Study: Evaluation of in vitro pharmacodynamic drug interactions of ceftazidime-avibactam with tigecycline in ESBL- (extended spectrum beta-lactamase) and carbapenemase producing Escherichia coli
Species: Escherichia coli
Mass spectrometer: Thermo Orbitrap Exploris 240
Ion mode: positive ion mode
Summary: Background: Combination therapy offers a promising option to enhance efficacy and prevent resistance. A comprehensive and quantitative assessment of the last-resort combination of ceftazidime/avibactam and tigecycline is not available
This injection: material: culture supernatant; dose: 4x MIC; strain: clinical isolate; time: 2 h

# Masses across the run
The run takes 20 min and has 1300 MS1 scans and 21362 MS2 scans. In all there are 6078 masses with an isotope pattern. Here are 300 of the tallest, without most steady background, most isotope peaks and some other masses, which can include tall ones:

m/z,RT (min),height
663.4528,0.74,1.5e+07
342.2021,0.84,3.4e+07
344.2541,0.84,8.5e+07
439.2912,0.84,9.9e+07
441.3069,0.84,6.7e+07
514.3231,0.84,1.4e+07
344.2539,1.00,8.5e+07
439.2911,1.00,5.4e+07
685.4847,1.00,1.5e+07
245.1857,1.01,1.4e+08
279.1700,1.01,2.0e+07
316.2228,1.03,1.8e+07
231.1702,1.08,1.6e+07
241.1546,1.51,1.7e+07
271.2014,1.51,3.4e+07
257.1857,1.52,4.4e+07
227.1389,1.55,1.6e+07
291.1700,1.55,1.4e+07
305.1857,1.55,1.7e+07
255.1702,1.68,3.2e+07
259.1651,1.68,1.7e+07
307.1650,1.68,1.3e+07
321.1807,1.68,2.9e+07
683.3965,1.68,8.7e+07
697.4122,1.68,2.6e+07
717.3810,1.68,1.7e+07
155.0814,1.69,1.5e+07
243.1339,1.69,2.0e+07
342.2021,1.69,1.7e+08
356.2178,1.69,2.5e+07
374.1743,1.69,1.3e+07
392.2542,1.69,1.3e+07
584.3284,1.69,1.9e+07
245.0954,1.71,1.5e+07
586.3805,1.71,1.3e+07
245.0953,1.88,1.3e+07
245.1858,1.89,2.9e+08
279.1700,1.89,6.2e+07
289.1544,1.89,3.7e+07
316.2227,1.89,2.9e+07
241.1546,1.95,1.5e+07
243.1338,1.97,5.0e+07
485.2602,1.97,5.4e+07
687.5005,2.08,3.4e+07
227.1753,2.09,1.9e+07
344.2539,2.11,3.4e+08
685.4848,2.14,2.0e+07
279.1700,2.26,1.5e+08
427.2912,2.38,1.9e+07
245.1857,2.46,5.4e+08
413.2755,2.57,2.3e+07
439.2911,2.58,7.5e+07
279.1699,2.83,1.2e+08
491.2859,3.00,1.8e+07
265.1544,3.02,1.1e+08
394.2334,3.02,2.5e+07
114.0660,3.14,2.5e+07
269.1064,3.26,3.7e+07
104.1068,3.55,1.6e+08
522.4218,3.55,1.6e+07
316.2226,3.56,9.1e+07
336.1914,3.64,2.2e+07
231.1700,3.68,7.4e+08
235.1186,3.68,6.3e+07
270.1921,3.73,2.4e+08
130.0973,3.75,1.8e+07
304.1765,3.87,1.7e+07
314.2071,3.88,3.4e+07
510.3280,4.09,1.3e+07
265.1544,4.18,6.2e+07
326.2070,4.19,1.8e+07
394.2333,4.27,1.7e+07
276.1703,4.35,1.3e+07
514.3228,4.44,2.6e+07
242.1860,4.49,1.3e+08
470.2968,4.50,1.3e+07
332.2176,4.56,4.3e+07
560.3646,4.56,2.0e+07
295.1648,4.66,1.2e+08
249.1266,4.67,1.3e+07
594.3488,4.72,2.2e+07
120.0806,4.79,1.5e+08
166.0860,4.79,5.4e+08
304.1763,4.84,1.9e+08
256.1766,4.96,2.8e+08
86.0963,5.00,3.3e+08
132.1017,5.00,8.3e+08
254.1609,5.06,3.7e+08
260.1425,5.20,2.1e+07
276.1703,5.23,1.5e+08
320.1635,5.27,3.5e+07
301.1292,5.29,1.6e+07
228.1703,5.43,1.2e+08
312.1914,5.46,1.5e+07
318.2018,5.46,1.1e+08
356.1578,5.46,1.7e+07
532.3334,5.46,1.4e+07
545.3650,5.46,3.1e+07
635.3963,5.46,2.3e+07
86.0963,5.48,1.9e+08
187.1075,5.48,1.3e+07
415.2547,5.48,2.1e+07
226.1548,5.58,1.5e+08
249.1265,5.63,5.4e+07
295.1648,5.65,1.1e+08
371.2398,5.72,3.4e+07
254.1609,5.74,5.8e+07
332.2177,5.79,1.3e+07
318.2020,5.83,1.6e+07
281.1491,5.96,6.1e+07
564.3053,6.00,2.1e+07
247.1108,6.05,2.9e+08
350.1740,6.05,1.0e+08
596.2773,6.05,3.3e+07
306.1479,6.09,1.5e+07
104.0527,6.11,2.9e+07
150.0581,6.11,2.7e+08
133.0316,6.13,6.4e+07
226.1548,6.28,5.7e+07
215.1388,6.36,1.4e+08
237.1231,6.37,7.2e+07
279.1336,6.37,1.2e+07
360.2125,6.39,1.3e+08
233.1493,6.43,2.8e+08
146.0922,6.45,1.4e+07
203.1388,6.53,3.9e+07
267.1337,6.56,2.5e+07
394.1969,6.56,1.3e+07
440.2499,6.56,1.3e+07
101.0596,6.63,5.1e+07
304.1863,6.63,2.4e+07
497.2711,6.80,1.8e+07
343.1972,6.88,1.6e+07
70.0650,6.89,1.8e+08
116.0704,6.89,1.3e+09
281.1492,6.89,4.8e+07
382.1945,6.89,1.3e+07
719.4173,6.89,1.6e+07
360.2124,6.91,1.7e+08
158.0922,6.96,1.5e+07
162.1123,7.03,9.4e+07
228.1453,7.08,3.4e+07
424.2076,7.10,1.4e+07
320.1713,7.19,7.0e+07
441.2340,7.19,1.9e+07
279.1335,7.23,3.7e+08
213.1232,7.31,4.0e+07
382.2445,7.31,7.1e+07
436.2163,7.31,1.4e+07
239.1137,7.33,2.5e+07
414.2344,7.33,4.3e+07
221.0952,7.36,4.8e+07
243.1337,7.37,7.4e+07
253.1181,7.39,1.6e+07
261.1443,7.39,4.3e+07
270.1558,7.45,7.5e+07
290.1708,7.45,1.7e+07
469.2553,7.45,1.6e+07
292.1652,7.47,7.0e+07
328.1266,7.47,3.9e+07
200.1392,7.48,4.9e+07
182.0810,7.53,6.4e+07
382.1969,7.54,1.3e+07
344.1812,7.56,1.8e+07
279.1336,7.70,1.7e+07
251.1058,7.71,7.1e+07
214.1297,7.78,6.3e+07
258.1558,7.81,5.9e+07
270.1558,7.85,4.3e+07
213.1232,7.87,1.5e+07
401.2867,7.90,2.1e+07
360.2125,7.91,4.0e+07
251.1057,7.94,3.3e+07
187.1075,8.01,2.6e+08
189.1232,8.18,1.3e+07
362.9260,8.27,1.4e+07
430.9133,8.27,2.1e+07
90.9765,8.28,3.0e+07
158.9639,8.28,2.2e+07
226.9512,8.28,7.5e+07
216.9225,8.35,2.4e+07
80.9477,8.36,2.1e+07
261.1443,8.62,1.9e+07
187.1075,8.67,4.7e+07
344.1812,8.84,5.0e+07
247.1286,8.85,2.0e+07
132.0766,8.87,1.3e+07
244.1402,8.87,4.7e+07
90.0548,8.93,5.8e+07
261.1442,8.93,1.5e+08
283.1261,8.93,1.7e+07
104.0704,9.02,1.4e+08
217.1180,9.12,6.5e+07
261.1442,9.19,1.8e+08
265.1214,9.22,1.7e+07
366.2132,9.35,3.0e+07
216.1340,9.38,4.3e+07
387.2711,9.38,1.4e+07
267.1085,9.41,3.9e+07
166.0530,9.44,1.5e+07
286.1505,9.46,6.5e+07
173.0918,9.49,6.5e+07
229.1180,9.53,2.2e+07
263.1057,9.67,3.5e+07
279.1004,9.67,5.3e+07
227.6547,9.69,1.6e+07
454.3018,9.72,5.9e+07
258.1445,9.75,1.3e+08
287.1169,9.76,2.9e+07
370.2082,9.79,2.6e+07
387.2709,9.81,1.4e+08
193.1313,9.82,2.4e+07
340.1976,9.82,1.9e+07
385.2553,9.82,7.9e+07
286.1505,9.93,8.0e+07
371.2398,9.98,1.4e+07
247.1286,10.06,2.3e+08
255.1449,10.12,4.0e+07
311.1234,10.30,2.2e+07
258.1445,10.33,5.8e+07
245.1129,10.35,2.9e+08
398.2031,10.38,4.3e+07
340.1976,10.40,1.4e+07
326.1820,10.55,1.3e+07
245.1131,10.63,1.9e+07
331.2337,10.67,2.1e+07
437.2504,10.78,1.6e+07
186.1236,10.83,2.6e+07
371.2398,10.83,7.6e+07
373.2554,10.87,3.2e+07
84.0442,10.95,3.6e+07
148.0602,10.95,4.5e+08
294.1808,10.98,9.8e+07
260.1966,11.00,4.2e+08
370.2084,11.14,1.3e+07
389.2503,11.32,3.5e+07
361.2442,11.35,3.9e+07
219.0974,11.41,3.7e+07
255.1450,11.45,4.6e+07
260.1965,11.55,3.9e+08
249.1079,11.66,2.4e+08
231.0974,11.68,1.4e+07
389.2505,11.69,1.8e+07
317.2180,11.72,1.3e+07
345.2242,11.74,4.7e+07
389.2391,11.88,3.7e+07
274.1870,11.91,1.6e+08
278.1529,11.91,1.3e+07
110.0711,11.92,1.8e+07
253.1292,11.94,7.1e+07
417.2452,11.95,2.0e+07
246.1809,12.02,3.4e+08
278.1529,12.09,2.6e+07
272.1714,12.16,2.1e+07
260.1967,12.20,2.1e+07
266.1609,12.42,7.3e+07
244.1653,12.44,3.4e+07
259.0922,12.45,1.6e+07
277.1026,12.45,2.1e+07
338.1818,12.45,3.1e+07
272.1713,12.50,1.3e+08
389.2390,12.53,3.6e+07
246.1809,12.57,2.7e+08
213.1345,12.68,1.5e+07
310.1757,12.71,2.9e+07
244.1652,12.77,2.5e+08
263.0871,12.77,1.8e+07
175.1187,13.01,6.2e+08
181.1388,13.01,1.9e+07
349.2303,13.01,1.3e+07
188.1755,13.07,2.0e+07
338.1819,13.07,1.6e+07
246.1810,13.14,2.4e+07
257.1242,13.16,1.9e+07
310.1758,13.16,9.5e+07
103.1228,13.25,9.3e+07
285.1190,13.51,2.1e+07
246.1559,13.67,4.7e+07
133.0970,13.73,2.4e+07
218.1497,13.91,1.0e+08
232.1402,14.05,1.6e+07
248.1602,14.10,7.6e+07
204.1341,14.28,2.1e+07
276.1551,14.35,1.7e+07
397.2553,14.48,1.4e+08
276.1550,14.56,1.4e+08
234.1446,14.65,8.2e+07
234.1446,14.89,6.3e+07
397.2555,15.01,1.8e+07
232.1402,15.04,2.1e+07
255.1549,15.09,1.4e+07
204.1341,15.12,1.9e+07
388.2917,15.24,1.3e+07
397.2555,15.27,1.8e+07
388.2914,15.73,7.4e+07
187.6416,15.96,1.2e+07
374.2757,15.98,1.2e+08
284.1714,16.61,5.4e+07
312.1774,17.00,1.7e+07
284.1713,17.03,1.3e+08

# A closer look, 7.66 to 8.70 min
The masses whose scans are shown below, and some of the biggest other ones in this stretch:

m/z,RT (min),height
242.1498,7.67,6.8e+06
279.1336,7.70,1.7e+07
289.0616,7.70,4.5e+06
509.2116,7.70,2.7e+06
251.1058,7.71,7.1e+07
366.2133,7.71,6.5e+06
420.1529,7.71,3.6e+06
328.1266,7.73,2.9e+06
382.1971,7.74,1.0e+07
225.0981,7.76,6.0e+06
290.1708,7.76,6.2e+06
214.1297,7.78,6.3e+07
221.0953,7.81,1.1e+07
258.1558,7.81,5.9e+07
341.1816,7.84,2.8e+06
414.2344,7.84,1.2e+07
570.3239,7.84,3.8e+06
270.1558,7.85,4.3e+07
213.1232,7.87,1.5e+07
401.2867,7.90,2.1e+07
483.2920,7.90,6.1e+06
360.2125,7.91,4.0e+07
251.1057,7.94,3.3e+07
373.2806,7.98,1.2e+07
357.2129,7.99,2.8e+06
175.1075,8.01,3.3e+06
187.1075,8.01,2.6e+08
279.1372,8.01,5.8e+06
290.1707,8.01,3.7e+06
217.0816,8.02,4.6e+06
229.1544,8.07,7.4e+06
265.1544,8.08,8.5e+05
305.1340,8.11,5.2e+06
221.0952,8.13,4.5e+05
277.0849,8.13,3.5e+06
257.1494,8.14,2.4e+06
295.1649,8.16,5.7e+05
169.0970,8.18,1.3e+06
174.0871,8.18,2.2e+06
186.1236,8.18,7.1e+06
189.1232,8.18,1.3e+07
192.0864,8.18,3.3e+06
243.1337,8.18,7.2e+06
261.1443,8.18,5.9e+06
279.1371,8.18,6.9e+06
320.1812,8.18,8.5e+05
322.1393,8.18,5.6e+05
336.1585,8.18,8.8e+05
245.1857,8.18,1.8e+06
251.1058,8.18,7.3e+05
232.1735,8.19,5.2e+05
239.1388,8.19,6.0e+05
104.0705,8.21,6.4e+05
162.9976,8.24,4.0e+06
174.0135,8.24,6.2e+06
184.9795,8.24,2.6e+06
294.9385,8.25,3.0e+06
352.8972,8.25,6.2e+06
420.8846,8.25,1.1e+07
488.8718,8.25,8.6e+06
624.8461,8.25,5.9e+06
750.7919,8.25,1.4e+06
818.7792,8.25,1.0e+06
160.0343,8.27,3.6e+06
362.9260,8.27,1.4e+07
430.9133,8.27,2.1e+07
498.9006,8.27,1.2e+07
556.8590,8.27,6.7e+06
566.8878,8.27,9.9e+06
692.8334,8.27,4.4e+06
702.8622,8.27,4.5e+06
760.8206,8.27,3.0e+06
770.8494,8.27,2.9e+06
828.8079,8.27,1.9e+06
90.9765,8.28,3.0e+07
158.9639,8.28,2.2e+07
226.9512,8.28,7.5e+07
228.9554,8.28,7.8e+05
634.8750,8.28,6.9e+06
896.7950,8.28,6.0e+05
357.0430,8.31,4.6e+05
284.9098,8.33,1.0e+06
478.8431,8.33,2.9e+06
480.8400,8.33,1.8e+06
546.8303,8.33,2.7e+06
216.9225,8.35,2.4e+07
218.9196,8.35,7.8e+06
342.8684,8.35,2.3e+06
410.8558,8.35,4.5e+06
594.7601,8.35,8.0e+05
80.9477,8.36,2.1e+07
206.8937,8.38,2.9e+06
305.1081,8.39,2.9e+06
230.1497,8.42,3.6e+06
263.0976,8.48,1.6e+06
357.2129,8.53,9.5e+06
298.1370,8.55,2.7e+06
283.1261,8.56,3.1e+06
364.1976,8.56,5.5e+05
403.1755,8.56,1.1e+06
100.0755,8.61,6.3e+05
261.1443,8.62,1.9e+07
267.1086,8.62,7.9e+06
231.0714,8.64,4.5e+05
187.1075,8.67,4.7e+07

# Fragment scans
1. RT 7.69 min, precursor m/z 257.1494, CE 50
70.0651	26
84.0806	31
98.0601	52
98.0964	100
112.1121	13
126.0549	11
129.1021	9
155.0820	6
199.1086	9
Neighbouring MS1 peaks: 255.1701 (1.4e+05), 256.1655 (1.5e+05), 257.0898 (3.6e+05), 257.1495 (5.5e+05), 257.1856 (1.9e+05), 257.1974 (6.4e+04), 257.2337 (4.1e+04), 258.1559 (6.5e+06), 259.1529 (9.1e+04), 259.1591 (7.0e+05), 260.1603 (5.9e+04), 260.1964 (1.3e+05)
Likely formula C12H20N2O4 ([M+H]+, ion C12H21N2O4+). Confidence 0.75. Likely class: Carboxylic acids and derivatives. The spectrum may be mixed.
Assigned peaks:
  70.0651: C4H8N+
  84.0806: C5H10N+
  98.0601: C5H8NO+
  98.0964: C6H12N+
  112.1121: C7H14N+
  126.0549: C6H8NO2+
  129.1021: C6H13N2O+
  155.0820: C7H11N2O2+
Chance of each structure for C12H20N2O4 [M+H]+:
  CCC(C)C(NC(=O)CN1CCCC1=O)C(=O)O: 10%
  CC(C)CC(NC(=O)C1CCCN1C=O)C(=O)O (in silico): 6%
  CCC(C)C(NC(=O)C1CCCN1C=O)C(=O)O (in silico): 5%
  CC(C)CC(NC(=O)CN1CCCC1=O)C(=O)O: 3%
  other: 76%

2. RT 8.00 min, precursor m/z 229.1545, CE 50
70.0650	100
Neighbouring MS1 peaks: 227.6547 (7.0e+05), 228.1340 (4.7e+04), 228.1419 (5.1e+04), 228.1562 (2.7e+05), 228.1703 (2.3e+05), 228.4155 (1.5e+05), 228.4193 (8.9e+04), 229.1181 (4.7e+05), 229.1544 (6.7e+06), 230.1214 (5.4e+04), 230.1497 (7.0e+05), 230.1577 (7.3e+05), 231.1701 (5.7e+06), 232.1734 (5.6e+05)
Likely formula C11H20N2O3 ([M+H]+, ion C11H21N2O3+). Confidence 0.72. Likely class: Carboxylic acids and derivatives.
Assigned peaks:
  70.0650: C4H8N+
Chance of each structure for C11H20N2O3 [M+H]+:
  Pro-ile, CCC(C)C(NC(=O)C1CCCN1)C(=O)O: 26%
  other: 74%

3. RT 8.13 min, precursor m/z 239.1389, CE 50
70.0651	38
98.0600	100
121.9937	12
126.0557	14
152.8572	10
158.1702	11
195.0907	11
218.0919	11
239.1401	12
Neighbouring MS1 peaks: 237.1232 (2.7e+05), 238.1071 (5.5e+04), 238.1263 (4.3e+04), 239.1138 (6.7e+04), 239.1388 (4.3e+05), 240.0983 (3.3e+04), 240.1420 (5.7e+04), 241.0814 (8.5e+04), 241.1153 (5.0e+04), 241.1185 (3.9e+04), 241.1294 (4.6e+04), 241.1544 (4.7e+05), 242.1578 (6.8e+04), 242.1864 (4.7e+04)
The ion is C12H19N2O3+. This scan alone may not settle the call. Confidence 0.97.
Assigned peaks:
  70.0651: C4H8N+
  98.0600: C5H8NO+
  126.0557: C6H8NO2+
  239.1401: C12H19N2O3+ (precursor)

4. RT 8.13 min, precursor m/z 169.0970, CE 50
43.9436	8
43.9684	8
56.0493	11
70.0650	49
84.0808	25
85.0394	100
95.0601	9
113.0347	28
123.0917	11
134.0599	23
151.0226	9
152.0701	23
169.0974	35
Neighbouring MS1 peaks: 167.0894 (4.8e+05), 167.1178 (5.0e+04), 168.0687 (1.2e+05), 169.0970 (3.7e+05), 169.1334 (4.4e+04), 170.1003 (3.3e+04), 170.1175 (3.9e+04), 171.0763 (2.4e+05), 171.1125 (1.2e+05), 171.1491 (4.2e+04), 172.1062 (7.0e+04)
The ion is C8H13N2O2+. Possibly formed in the source. Confidence 1.00.
Assigned peaks:
  56.0493: C3H6N+
  70.0650: C4H8N+ loss of C4H5NO2
  84.0808: C5H10N+ loss of C3H3NO2
  85.0394: C3H5N2O+ loss of C5H8O
  95.0601: C5H7N2+ loss of C3H6O2
  113.0347: C4H5N2O2+ loss of C4H8
  123.0917: C7H11N2+ loss of CH2O2
  134.0599: C8H8NO+ loss of H2O + NH3
  152.0701: C8H10NO2+ loss of NH3
  169.0974: C8H13N2O2+ (precursor)

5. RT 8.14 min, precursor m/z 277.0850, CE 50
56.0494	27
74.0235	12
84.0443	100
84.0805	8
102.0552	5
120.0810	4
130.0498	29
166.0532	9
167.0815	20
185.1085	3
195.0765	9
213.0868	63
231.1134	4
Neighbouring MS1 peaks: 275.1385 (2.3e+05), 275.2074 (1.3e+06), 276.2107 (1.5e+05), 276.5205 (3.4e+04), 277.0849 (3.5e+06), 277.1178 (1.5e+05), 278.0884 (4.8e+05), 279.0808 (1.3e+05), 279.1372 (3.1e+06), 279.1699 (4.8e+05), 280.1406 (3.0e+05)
The ion is C10H17N2O5S+. Confidence 1.00. Likely class: Carboxylic acids and derivatives.
Assigned peaks:
  56.0494: C3H6N+
  74.0235: C2H4NO2+
  84.0443: C4H6NO+
  84.0805: C5H10N+
  102.0552: C4H8NO2+
  130.0498: C5H8NO3+
  166.0532: C5H12NO3S+
  167.0815: C8H11N2O2+
  195.0765: C9H11N2O3+
  213.0868: C9H13N2O4+ loss of CH4OS

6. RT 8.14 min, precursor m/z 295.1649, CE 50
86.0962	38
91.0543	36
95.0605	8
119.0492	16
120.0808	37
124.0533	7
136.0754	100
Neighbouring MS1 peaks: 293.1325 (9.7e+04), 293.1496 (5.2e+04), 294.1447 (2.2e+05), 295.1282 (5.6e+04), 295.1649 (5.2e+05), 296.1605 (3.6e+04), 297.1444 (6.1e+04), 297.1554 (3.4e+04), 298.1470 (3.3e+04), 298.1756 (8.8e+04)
H-Tyr-Leu-OH, CC(C)CC(NC(=O)C(N)Cc1ccc(O)cc1)C(=O)O or a close isomer (C15H22N2O4, [M+H]+). Confidence 0.90. Likely class: Carboxylic acids and derivatives.
Assigned peaks:
  86.0962: C5H12N+
  91.0543: C7H7+
  95.0605: C5H7N2+
  119.0492: C8H7O+
  120.0808: C8H10N+
  136.0754: C8H10NO+
Chance of each structure for C15H22N2O4 [M+H]+:
  H-Tyr-Leu-OH, CC(C)CC(NC(=O)C(N)Cc1ccc(O)cc1)C(=O)O: 38%
  H-Tyr-Ile-OH, CCC(C)C(NC(=O)C(N)Cc1ccc(O)cc1)C(=O)O: 9%
  other: 53%

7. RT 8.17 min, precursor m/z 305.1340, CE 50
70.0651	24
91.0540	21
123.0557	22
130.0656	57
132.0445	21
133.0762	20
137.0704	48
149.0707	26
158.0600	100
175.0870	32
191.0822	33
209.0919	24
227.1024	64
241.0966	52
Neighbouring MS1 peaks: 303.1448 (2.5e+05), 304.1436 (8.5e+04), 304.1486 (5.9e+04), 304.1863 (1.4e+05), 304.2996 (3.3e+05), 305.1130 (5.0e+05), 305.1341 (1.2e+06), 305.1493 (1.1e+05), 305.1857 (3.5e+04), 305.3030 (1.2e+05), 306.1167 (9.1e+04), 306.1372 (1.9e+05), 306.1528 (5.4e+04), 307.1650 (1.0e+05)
Likely Deoxyfructosazine, OCC(O)C(O)Cc1cnc(C(O)C(O)C(O)CO)cn1 or a close isomer (C12H20N2O7, [M+H]+). Confidence 0.76.
Assigned peaks:
  70.0651: C4H8N+
  91.0540: C7H7+
  123.0557: C6H7N2O+
  130.0656: C9H8N+
  132.0445: C8H6NO+
  133.0762: C8H9N2+
  137.0704: C7H9N2O+
  149.0707: C8H9N2O+
  158.0600: C10H8NO+
  175.0870: C10H11N2O+
  191.0822: C10H11N2O2+
  209.0919: C10H13N2O3+
  227.1024: C10H15N2O4+ loss of C2H6O3
Chance of each structure for C12H20N2O7 [M+H]+:
  Deoxyfructosazine, OCC(O)C(O)Cc1cnc(C(O)C(O)C(O)CO)cn1: 30%
  OCC(O)C(O)Cc1cncc(C(O)C(O)C(O)CO)n1: 11%
  other: 59%

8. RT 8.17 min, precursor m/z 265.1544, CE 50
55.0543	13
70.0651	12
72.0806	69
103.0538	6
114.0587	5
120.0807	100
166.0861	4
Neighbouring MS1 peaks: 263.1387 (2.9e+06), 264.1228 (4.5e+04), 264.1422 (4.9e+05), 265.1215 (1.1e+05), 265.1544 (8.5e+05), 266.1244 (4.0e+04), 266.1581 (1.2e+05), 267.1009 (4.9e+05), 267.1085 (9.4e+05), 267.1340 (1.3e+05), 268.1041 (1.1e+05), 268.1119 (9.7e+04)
Likely Valylphenylalanine, CC(C)C(N)C(=O)NC(Cc1ccccc1)C(=O)O or a close isomer (C14H20N2O3, [M+H]+). Confidence 0.83.
Assigned peaks:
  55.0543: C4H7+
  70.0651: C4H8N+
  72.0806: C4H10N+
  103.0538: C8H7+
  120.0807: C8H10N+
  166.0861: C9H12NO2+ loss of C5H9NO
Chance of each structure for C14H20N2O3 [M+H]+:
  Valylphenylalanine, CC(C)C(N)C(=O)NC(Cc1ccccc1)C(=O)O: 37%
  other: 63%

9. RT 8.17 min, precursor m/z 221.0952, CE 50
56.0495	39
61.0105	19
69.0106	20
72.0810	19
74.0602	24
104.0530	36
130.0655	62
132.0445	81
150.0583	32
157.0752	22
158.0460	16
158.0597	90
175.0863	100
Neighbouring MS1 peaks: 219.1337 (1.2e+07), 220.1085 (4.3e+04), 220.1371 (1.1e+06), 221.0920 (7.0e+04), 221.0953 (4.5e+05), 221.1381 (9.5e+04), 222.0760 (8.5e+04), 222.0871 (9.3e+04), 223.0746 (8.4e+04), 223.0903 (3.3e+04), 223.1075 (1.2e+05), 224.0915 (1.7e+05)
Best ion formula, uncertain: C8H17N2O3S+.

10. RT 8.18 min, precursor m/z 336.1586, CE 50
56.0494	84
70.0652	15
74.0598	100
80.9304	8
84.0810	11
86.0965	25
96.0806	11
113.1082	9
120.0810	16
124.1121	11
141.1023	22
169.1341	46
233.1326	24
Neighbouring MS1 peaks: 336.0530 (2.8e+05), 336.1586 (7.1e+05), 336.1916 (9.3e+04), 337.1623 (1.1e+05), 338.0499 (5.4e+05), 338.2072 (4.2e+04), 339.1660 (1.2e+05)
Likely formula C13H25N3O5S ([M+H]+, ion C13H26N3O5S+). Confidence 0.98. Likely class: Polypeptides.
Assigned peaks:
  56.0494: C3H6N+
  70.0652: C4H8N+
  74.0598: C3H8NO+
  84.0810: C5H10N+
  86.0965: C5H12N+
  96.0806: C6H10N+
  113.1082: C6H13N2+
  120.0810: C8H10N+
  124.1121: C8H14N+
  141.1023: C7H13N2O+
  169.1341: C9H17N2O+
  233.1326: C10H21N2O2S+

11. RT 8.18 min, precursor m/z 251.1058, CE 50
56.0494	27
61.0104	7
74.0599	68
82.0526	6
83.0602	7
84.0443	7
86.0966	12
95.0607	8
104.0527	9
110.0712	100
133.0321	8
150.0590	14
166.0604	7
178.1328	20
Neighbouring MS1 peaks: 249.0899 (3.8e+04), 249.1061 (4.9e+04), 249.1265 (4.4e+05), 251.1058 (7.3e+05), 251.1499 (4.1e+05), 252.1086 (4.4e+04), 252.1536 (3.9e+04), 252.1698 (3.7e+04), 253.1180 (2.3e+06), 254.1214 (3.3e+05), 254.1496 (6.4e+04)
Likely Thr-Met, CSCCC(NC(=O)C(N)C(C)O)C(=O)O or a close isomer (C9H18N2O4S, [M+H]+).

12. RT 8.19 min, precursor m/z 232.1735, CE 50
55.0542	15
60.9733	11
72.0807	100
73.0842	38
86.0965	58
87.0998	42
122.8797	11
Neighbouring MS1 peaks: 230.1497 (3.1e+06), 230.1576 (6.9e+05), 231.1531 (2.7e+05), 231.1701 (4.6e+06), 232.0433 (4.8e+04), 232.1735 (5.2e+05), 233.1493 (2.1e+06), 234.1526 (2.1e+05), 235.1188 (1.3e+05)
Tentatively ValylIsoleucine, CCC(C)C(NC(=O)C(N)C(C)C)C(=O)O or a related isomer (C11H22N2O3, [M+H]+). Confidence 0.51. Likely class: Carboxylic acids and derivatives. What was isolated is the M+1 isotope of that ion.

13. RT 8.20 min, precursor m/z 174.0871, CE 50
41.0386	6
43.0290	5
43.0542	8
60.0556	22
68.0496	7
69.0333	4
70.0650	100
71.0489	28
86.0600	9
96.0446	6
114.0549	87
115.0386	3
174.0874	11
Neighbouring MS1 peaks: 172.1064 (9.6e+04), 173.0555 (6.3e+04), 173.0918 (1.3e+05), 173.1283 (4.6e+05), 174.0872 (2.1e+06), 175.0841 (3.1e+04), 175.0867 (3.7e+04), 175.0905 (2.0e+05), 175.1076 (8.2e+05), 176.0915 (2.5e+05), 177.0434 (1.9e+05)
Likely formula C6H11N3O3 ([M+H]+, ion C6H12N3O3+). Confidence 0.86. Likely class: Carboxylic acids and derivatives.
Assigned peaks:
  41.0386: C3H5+
  43.0542: C3H7+
  68.0496: C4H6N+
  69.0333: C4H5O+
  70.0650: C4H8N+
  71.0489: C4H7O+
  86.0600: C4H8NO+ loss of C2H4N2O2
  96.0446: C5H6NO+ loss of CH6N2O2
  114.0549: C5H8NO2+ loss of CH4N2O
  174.0874: C6H12N3O3+ (precursor)
Chance of each structure for C6H11N3O3 [M+H]+:
  2-oxoarginine, N=C(N)NCCCC(=O)C(=O)O: 48%
  5-(hydrazinylmethylideneamino)-2-oxopentanoic acid, NN=CNCCCC(=O)C(=O)O: 4%
  other: 48%

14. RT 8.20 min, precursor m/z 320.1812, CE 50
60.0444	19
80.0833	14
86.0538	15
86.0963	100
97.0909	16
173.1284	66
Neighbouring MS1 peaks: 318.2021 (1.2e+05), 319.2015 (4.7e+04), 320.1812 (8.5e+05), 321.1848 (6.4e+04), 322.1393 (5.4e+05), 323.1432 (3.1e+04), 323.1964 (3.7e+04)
Likely formula C13H25N3O6 ([M+H]+, ion C13H26N3O6+). Confidence 0.98.
Assigned peaks:
  60.0444: C2H6NO+
  86.0963: C5H12N+
  173.1284: C8H17N2O2+
Chance of each structure for C13H25N3O6 [M+H]+:
  Ser-Leu-Thr, CC(C)CC(NC(=O)C(N)CO)C(=O)NC(C(=O)O)C(C)O: 12%
  Ser-Ile-Thr, CCC(C)C(NC(=O)C(N)CO)C(=O)NC(C(=O)O)C(C)O: 6%
  other: 82%

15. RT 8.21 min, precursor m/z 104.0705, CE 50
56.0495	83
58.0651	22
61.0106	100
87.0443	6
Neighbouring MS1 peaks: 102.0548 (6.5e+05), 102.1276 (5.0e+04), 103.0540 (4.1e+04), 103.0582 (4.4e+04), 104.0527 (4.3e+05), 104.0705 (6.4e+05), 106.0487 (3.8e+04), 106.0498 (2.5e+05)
Likely formula C4H9NO2 ([M+H]+, ion C4H10NO2+). Confidence 0.86.
Assigned peaks:
  56.0495: C3H6N+ loss of CH4O2
  58.0651: C3H8N+ loss of CH2O2
  87.0443: C4H7O2+ loss of NH3
Chance of each structure for C4H9NO2 [M+H]+:
  (3-aminooxetan-3-yl)methanol, NC1(CO)COC1: 11%
  other: 89%

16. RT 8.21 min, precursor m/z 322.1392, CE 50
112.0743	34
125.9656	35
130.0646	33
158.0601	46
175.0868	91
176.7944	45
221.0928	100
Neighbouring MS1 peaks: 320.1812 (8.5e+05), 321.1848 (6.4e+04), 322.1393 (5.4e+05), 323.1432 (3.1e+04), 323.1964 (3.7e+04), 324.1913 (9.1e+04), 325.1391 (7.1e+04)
Likely formula C15H19N3O5 ([M+H]+, ion C15H20N3O5+). Confidence 0.92.
Assigned peaks:
  130.0646: C9H8N+
  158.0601: C10H8NO+
  175.0868: C10H11N2O+
  221.0928: C11H13N2O3+
Chance of each structure for C15H19N3O5 [M+H]+:
  CC(O)C(NC(=O)C(N)CC1C(=O)Nc2ccccc21)C(=O)O (in silico): 6%
  CC(O)C(NC(=O)C(N)Cc1c[nH]c2ccc(O)cc12)C(=O)O (in silico): 3%
  CC(O)C(N)C(=O)NC(Cc1c[nH]c2ccc(O)cc12)C(=O)O (in silico): 3%
  other: 88%

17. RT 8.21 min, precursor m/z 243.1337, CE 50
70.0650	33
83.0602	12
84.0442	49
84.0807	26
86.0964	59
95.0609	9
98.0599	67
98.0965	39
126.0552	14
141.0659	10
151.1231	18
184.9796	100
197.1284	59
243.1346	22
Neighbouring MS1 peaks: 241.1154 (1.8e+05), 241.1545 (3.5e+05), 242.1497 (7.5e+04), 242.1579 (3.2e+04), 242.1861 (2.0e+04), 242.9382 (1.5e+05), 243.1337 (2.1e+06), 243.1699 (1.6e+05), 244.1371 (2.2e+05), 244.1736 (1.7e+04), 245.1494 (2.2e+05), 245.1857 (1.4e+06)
Likely formula C11H18N2O4 ([M+H]+, ion C11H19N2O4+). Confidence 0.76.
Assigned peaks:
  70.0650: C4H8N+
  83.0602: C4H7N2+
  84.0442: C4H6NO+
  84.0807: C5H10N+
  86.0964: C5H12N+
  95.0609: C5H7N2+
  98.0599: C5H8NO+
  98.0965: C6H12N+
  126.0552: C6H8NO2+
  141.0659: C6H9N2O2+
  151.1231: C9H15N2+ loss of C2H4O4
  197.1284: C10H17N2O2+ loss of CH2O2
  243.1346: C11H19N2O4+ (precursor)

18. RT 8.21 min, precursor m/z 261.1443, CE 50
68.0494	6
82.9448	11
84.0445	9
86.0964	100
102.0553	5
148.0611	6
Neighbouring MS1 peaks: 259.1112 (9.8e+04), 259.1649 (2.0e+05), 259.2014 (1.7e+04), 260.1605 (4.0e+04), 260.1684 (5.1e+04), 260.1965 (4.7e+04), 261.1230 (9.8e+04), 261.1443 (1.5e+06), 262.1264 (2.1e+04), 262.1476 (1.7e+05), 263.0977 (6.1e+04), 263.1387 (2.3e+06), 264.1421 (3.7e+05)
Likely Leu-Glu, CC(C)CC(N)C(=O)NC(CCC(=O)O)C(=O)O or a close isomer (C11H20N2O5, [M+H]+). Confidence 0.87. Likely class: Carboxylic acids and derivatives.
Assigned peaks:
  68.0494: C4H6N+
  84.0445: C4H6NO+
  86.0964: C5H12N+
  102.0553: C4H8NO2+
  148.0611: C5H10NO4+

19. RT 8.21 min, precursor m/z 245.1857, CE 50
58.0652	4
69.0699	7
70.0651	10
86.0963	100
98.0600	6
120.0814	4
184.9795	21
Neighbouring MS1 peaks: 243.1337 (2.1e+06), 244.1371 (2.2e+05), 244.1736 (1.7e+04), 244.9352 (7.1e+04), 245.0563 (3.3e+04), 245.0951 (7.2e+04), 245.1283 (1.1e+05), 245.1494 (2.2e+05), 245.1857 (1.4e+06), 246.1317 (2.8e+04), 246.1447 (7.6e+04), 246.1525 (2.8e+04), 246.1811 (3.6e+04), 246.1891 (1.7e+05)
Tentatively H-Leu-Ile-OH, CCC(C)C(NC(=O)C(N)CC(C)C)C(=O)O or a related isomer (C12H24N2O3, [M+H]+). Confidence 0.56. Likely class: Carboxylic acids and derivatives.
Assigned peaks:
  58.0652: C3H8N+
  69.0699: C5H9+
  70.0651: C4H8N+
  86.0963: C5H12N+
  98.0600: C5H8NO+

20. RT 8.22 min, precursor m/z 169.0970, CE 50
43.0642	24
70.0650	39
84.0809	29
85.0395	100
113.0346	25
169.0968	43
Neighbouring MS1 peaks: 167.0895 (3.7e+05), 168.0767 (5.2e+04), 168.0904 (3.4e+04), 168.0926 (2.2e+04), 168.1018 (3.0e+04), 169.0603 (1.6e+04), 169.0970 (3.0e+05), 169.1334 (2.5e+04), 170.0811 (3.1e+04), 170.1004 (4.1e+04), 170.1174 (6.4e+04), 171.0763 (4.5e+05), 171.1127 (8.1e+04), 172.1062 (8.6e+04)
Likely formula C8H12N2O2 ([M+H]+, ion C8H13N2O2+). Confidence 0.84.
Assigned peaks:
  70.0650: C4H8N+ loss of C4H5NO2
  84.0809: C5H10N+ loss of C3H3NO2
  85.0395: C3H5N2O+ loss of C5H8O
  113.0346: C4H5N2O2+ loss of C4H8
  169.0968: C8H13N2O2+ (precursor)

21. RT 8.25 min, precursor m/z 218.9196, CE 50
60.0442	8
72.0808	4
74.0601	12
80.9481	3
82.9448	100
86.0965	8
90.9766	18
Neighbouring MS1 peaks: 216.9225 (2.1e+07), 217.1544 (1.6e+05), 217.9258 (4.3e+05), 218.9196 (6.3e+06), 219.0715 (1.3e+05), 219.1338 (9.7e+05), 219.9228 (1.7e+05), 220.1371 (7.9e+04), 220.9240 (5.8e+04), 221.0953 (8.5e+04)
No annotation.

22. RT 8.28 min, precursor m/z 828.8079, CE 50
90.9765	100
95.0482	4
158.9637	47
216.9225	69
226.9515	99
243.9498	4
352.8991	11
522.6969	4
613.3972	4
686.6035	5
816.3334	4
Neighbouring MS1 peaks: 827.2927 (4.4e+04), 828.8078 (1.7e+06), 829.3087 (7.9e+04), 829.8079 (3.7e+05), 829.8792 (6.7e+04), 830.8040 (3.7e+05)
Probably not a sample metabolite as such: salt cluster ion, C11H11O22ClNa13+. Confidence 0.81.

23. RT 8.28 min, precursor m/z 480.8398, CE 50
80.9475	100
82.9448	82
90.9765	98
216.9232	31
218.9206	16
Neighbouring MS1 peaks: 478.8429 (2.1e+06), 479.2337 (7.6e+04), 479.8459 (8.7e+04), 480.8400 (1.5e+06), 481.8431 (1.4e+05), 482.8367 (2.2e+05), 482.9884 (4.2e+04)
Likely inorganic or metal-containing ion. Confidence 0.80.

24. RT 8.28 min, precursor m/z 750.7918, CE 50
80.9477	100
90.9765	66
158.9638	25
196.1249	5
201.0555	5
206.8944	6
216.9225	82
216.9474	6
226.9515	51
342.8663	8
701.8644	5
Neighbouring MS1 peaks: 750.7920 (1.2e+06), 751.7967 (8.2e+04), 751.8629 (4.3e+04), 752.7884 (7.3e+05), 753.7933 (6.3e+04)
Probably not a sample metabolite as such: salt cluster ion, C9H9O18Cl2Na12+. Confidence 0.92.

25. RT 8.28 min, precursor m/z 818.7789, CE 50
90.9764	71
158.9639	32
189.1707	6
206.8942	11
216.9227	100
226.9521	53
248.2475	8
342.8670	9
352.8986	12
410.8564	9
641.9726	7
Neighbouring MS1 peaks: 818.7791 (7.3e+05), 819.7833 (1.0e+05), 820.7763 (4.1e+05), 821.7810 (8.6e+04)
Probably not a sample metabolite as such: salt cluster ion, C10H10O20Cl2Na13+. Confidence 0.88.

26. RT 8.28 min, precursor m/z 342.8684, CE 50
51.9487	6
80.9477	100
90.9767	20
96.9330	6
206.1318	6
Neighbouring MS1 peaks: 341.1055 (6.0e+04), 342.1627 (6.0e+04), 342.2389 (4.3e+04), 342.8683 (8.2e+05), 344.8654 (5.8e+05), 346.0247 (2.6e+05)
Likely inorganic or metal-containing ion. Confidence 0.65.

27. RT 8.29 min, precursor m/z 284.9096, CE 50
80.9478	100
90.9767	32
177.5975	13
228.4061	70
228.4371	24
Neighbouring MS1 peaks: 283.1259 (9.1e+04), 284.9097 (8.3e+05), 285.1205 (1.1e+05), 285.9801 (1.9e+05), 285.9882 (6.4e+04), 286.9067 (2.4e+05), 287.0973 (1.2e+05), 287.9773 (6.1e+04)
Probably not a sample metabolite as such: salt cluster ion, C3H3O6ClNa5+. Confidence 0.95.

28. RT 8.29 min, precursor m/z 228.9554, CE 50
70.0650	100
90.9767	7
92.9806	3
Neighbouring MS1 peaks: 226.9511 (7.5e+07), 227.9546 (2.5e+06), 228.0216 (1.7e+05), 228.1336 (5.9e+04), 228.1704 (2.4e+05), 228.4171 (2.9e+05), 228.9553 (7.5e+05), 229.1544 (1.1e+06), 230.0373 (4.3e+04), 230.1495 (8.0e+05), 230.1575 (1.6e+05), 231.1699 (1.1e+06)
Likely inorganic or metal-containing ion. This scan alone may not settle the call. Confidence 0.78. The spectrum may be mixed.

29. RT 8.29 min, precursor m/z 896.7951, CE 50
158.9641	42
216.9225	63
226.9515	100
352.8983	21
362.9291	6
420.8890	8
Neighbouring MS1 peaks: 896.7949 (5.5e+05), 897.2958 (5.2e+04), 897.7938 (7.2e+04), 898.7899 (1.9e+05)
Probably not a sample metabolite as such: salt cluster ion, C12H12O24ClNa14+. Confidence 0.86.

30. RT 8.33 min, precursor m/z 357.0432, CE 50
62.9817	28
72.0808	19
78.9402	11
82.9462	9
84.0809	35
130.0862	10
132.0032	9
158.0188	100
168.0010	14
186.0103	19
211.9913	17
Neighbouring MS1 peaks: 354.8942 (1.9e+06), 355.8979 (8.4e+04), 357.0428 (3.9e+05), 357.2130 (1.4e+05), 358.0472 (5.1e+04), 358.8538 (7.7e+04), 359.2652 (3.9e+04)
Small ions: 130.0862 C6H12NO2+, 84.0809 C5H10N+, 72.0808 C4H10N+.

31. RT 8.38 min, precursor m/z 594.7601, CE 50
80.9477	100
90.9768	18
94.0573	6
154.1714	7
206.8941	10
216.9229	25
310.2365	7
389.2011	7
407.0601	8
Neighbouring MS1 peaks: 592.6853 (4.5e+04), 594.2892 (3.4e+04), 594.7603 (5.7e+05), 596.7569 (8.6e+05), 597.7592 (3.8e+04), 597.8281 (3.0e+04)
Likely inorganic or metal-containing ion. Confidence 0.80.

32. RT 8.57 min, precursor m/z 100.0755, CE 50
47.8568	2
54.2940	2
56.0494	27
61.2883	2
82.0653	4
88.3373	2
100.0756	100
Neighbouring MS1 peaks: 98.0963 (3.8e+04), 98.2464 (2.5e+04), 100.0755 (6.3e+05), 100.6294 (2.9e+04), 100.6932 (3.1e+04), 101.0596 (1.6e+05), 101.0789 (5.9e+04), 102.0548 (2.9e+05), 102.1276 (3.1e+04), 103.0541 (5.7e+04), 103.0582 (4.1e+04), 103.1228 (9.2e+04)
The ion is C5H10NO+. Confidence 1.00.
Assigned peaks:
  56.0494: C3H6N+ loss of C2H4O
  82.0653: C5H8N+ loss of H2O
  100.0756: C5H10NO+ (precursor)

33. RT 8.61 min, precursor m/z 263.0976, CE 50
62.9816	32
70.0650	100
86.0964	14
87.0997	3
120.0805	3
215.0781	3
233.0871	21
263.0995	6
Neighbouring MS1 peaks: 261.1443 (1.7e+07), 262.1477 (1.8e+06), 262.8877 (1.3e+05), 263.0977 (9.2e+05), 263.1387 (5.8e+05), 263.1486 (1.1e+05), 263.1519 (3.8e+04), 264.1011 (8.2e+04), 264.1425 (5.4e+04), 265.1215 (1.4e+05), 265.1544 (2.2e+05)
Losses from the precursor: CH2O to 233.0871. Small ions: 70.0650 C4H8N+.

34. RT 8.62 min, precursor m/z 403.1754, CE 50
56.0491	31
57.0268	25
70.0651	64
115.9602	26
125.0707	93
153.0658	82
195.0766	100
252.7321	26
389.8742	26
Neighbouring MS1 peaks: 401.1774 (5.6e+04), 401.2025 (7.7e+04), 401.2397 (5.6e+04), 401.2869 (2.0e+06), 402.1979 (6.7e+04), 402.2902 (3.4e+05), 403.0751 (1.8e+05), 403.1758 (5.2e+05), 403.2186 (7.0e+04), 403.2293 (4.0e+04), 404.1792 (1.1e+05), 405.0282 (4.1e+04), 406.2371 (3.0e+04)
Small ions: 153.0658 C7H9N2O2+, 125.0707 C6H9N2O+, 70.0651 C4H8N+, 56.0491 C3H6N+. Formula candidates: C23H23N4O3+ 0.10.

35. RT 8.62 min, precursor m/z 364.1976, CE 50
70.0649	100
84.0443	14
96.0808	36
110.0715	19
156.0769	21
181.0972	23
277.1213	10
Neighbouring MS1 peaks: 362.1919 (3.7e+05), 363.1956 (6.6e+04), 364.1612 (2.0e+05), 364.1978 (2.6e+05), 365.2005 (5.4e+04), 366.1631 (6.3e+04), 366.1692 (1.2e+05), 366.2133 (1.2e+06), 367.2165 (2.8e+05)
Formula candidates: C17H26N5O4+ 0.88. The first would be C17H25N5O4 as [M+H]+. Assuming C17H26N5O4+: peaks explained: 181.0972 C9H13N2O2+, 156.0769 C6H10N3O2+, 110.0715 C5H8N3+, 96.0808 C6H10N+, 84.0443 C4H6NO+, 70.0649 C4H8N+.

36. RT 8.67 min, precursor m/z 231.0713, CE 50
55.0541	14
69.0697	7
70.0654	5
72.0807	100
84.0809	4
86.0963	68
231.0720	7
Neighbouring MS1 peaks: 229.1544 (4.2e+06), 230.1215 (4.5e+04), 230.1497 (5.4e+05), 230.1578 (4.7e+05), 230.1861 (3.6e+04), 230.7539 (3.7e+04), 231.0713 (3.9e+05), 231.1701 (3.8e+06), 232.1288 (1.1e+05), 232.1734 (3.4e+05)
No confident match or formula. The spectrum may be mixed.

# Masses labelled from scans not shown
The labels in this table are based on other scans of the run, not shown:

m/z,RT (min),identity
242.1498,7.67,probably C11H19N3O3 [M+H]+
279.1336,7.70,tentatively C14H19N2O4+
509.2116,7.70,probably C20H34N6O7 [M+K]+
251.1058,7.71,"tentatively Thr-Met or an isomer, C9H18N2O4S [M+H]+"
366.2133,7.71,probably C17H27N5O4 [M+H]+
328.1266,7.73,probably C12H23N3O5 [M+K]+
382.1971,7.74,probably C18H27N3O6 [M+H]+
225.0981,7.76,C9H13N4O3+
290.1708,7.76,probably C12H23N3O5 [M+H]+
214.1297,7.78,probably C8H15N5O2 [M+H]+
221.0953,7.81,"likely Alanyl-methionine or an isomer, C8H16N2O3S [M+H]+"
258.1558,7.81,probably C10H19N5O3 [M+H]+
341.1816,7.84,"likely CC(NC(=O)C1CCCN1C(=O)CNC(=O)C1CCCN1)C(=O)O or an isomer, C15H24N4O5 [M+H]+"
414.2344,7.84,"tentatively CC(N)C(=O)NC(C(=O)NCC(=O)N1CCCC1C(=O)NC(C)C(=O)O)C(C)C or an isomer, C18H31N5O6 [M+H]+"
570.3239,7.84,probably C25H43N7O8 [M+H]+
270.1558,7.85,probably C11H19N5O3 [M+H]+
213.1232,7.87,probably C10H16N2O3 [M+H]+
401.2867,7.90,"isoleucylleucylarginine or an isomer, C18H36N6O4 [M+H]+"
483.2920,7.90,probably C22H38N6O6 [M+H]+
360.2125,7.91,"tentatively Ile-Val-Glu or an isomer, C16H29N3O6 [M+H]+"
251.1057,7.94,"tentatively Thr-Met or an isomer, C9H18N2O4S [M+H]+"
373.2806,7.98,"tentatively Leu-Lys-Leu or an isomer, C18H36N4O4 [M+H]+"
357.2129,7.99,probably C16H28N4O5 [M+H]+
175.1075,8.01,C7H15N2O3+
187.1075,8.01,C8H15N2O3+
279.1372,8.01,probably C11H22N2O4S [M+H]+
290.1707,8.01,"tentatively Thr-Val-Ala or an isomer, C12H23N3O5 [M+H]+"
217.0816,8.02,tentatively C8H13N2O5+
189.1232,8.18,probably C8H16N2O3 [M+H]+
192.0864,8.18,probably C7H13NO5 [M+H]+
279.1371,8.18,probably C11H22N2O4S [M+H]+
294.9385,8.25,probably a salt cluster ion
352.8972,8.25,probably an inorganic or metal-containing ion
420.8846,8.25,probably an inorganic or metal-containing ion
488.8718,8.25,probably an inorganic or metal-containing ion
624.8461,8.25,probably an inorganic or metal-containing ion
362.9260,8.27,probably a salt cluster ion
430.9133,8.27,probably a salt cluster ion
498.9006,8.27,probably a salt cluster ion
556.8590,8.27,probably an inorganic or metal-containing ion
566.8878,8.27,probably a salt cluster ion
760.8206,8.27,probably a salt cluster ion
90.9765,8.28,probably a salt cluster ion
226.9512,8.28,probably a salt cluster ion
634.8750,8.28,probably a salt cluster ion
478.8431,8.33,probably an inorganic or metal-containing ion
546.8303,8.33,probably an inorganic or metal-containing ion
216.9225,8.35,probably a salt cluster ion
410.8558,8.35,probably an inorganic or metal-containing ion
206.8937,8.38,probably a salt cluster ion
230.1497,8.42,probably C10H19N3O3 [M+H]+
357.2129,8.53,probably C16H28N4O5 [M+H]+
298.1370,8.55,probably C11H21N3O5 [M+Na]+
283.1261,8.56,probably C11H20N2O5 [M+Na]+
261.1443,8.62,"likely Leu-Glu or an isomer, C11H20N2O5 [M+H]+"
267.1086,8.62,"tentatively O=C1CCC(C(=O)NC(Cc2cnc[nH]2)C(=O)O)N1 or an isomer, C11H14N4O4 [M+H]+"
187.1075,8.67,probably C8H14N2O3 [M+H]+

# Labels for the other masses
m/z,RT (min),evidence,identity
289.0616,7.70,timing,probably [M+K]+ of the molecule that gives 251.1058 (tentatively Thr-Met or an isomer)
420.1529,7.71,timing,probably [M+K]+ of the molecule that gives 382.1971 (C18H27N3O6)
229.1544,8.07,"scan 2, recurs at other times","probably C11H20N2O3 [M+H]+ (perhaps background, or a peak's tail)"
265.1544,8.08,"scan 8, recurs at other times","likely Valylphenylalanine or an isomer, C14H20N2O3 [M+H]+ (perhaps background, or a peak's tail)"
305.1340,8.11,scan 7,"likely Deoxyfructosazine or an isomer, C12H20N2O7 [M+H]+"
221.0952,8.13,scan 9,tentatively C8H17N2O3S+
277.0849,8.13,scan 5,C10H17N2O5S+
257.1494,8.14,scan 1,probably C12H20N2O4 [M+H]+ (the spectrum may be mixed)
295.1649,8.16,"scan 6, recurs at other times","H-Tyr-Leu-OH or an isomer, C15H22N2O4 [M+H]+ (perhaps background, or a peak's tail)"
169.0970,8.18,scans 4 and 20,probably C8H12N2O2 [M+H]+
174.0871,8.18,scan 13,probably C6H11N3O3 [M+H]+
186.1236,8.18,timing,probably [M+NH4]+ of the molecule that gives 169.0970 (C8H12N2O2)
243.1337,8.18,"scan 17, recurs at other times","probably C11H18N2O4 [M+H]+ (perhaps background, or a peak's tail)"
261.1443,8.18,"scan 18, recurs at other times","likely Leu-Glu or an isomer, C11H20N2O5 [M+H]+ (perhaps background, or a peak's tail)"
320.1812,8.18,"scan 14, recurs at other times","probably C13H25N3O6 [M+H]+ (perhaps background, or a peak's tail)"
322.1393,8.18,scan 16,probably C15H19N3O5 [M+H]+
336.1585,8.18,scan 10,probably C13H25N3O5S [M+H]+
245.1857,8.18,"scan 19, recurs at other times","tentatively H-Leu-Ile-OH or an isomer, C12H24N2O3 [M+H]+ (perhaps background, or a peak's tail)"
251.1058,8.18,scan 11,"likely Thr-Met or an isomer, C9H18N2O4S [M+H]+"
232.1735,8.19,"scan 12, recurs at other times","perhaps an isotope peak of C11H23N2O3+ (perhaps background, or a peak's tail)"
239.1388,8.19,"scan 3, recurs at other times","probably C12H19N2O3+ (perhaps background, or a peak's tail)"
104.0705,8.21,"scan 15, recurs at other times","probably C4H9NO2 [M+H]+ (perhaps background, or a peak's tail)"
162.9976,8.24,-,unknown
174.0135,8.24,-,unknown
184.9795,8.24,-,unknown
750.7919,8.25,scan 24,probably a salt cluster ion
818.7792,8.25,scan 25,probably a salt cluster ion
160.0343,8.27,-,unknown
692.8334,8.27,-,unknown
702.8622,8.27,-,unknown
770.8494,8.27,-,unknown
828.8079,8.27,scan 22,probably a salt cluster ion
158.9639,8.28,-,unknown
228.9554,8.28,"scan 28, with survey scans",probably an isotope peak of 226.9512
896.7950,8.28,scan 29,probably a salt cluster ion
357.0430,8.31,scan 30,unknown
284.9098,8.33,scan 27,probably a salt cluster ion
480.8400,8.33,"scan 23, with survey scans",probably an isotope peak of 478.8431
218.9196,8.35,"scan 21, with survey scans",probably an isotope peak of 216.9225
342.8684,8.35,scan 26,probably an inorganic or metal-containing ion
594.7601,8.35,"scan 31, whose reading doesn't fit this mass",unknown
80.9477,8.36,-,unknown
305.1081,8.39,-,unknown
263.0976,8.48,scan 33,unknown
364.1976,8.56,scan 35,unknown
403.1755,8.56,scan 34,unknown
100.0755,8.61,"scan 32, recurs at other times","C5H10NO+ (perhaps background, or a peak's tail)"
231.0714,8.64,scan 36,unknown

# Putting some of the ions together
- At 7.71 min, 2 masses probably come from one molecule, tentatively Thr-Met or an isomer (C9H18N2O4S): 251.1058 [M+H]+ and 289.0616 [M+K]+.
- At 7.74 min, 2 masses probably come from one molecule, C18H27N3O6: 382.1971 [M+H]+ and 420.1529 [M+K]+.
- At 8.18 min, 2 masses probably come from one molecule, C8H12N2O2: 169.0970 [M+H]+ and 186.1236 [M+NH4]+.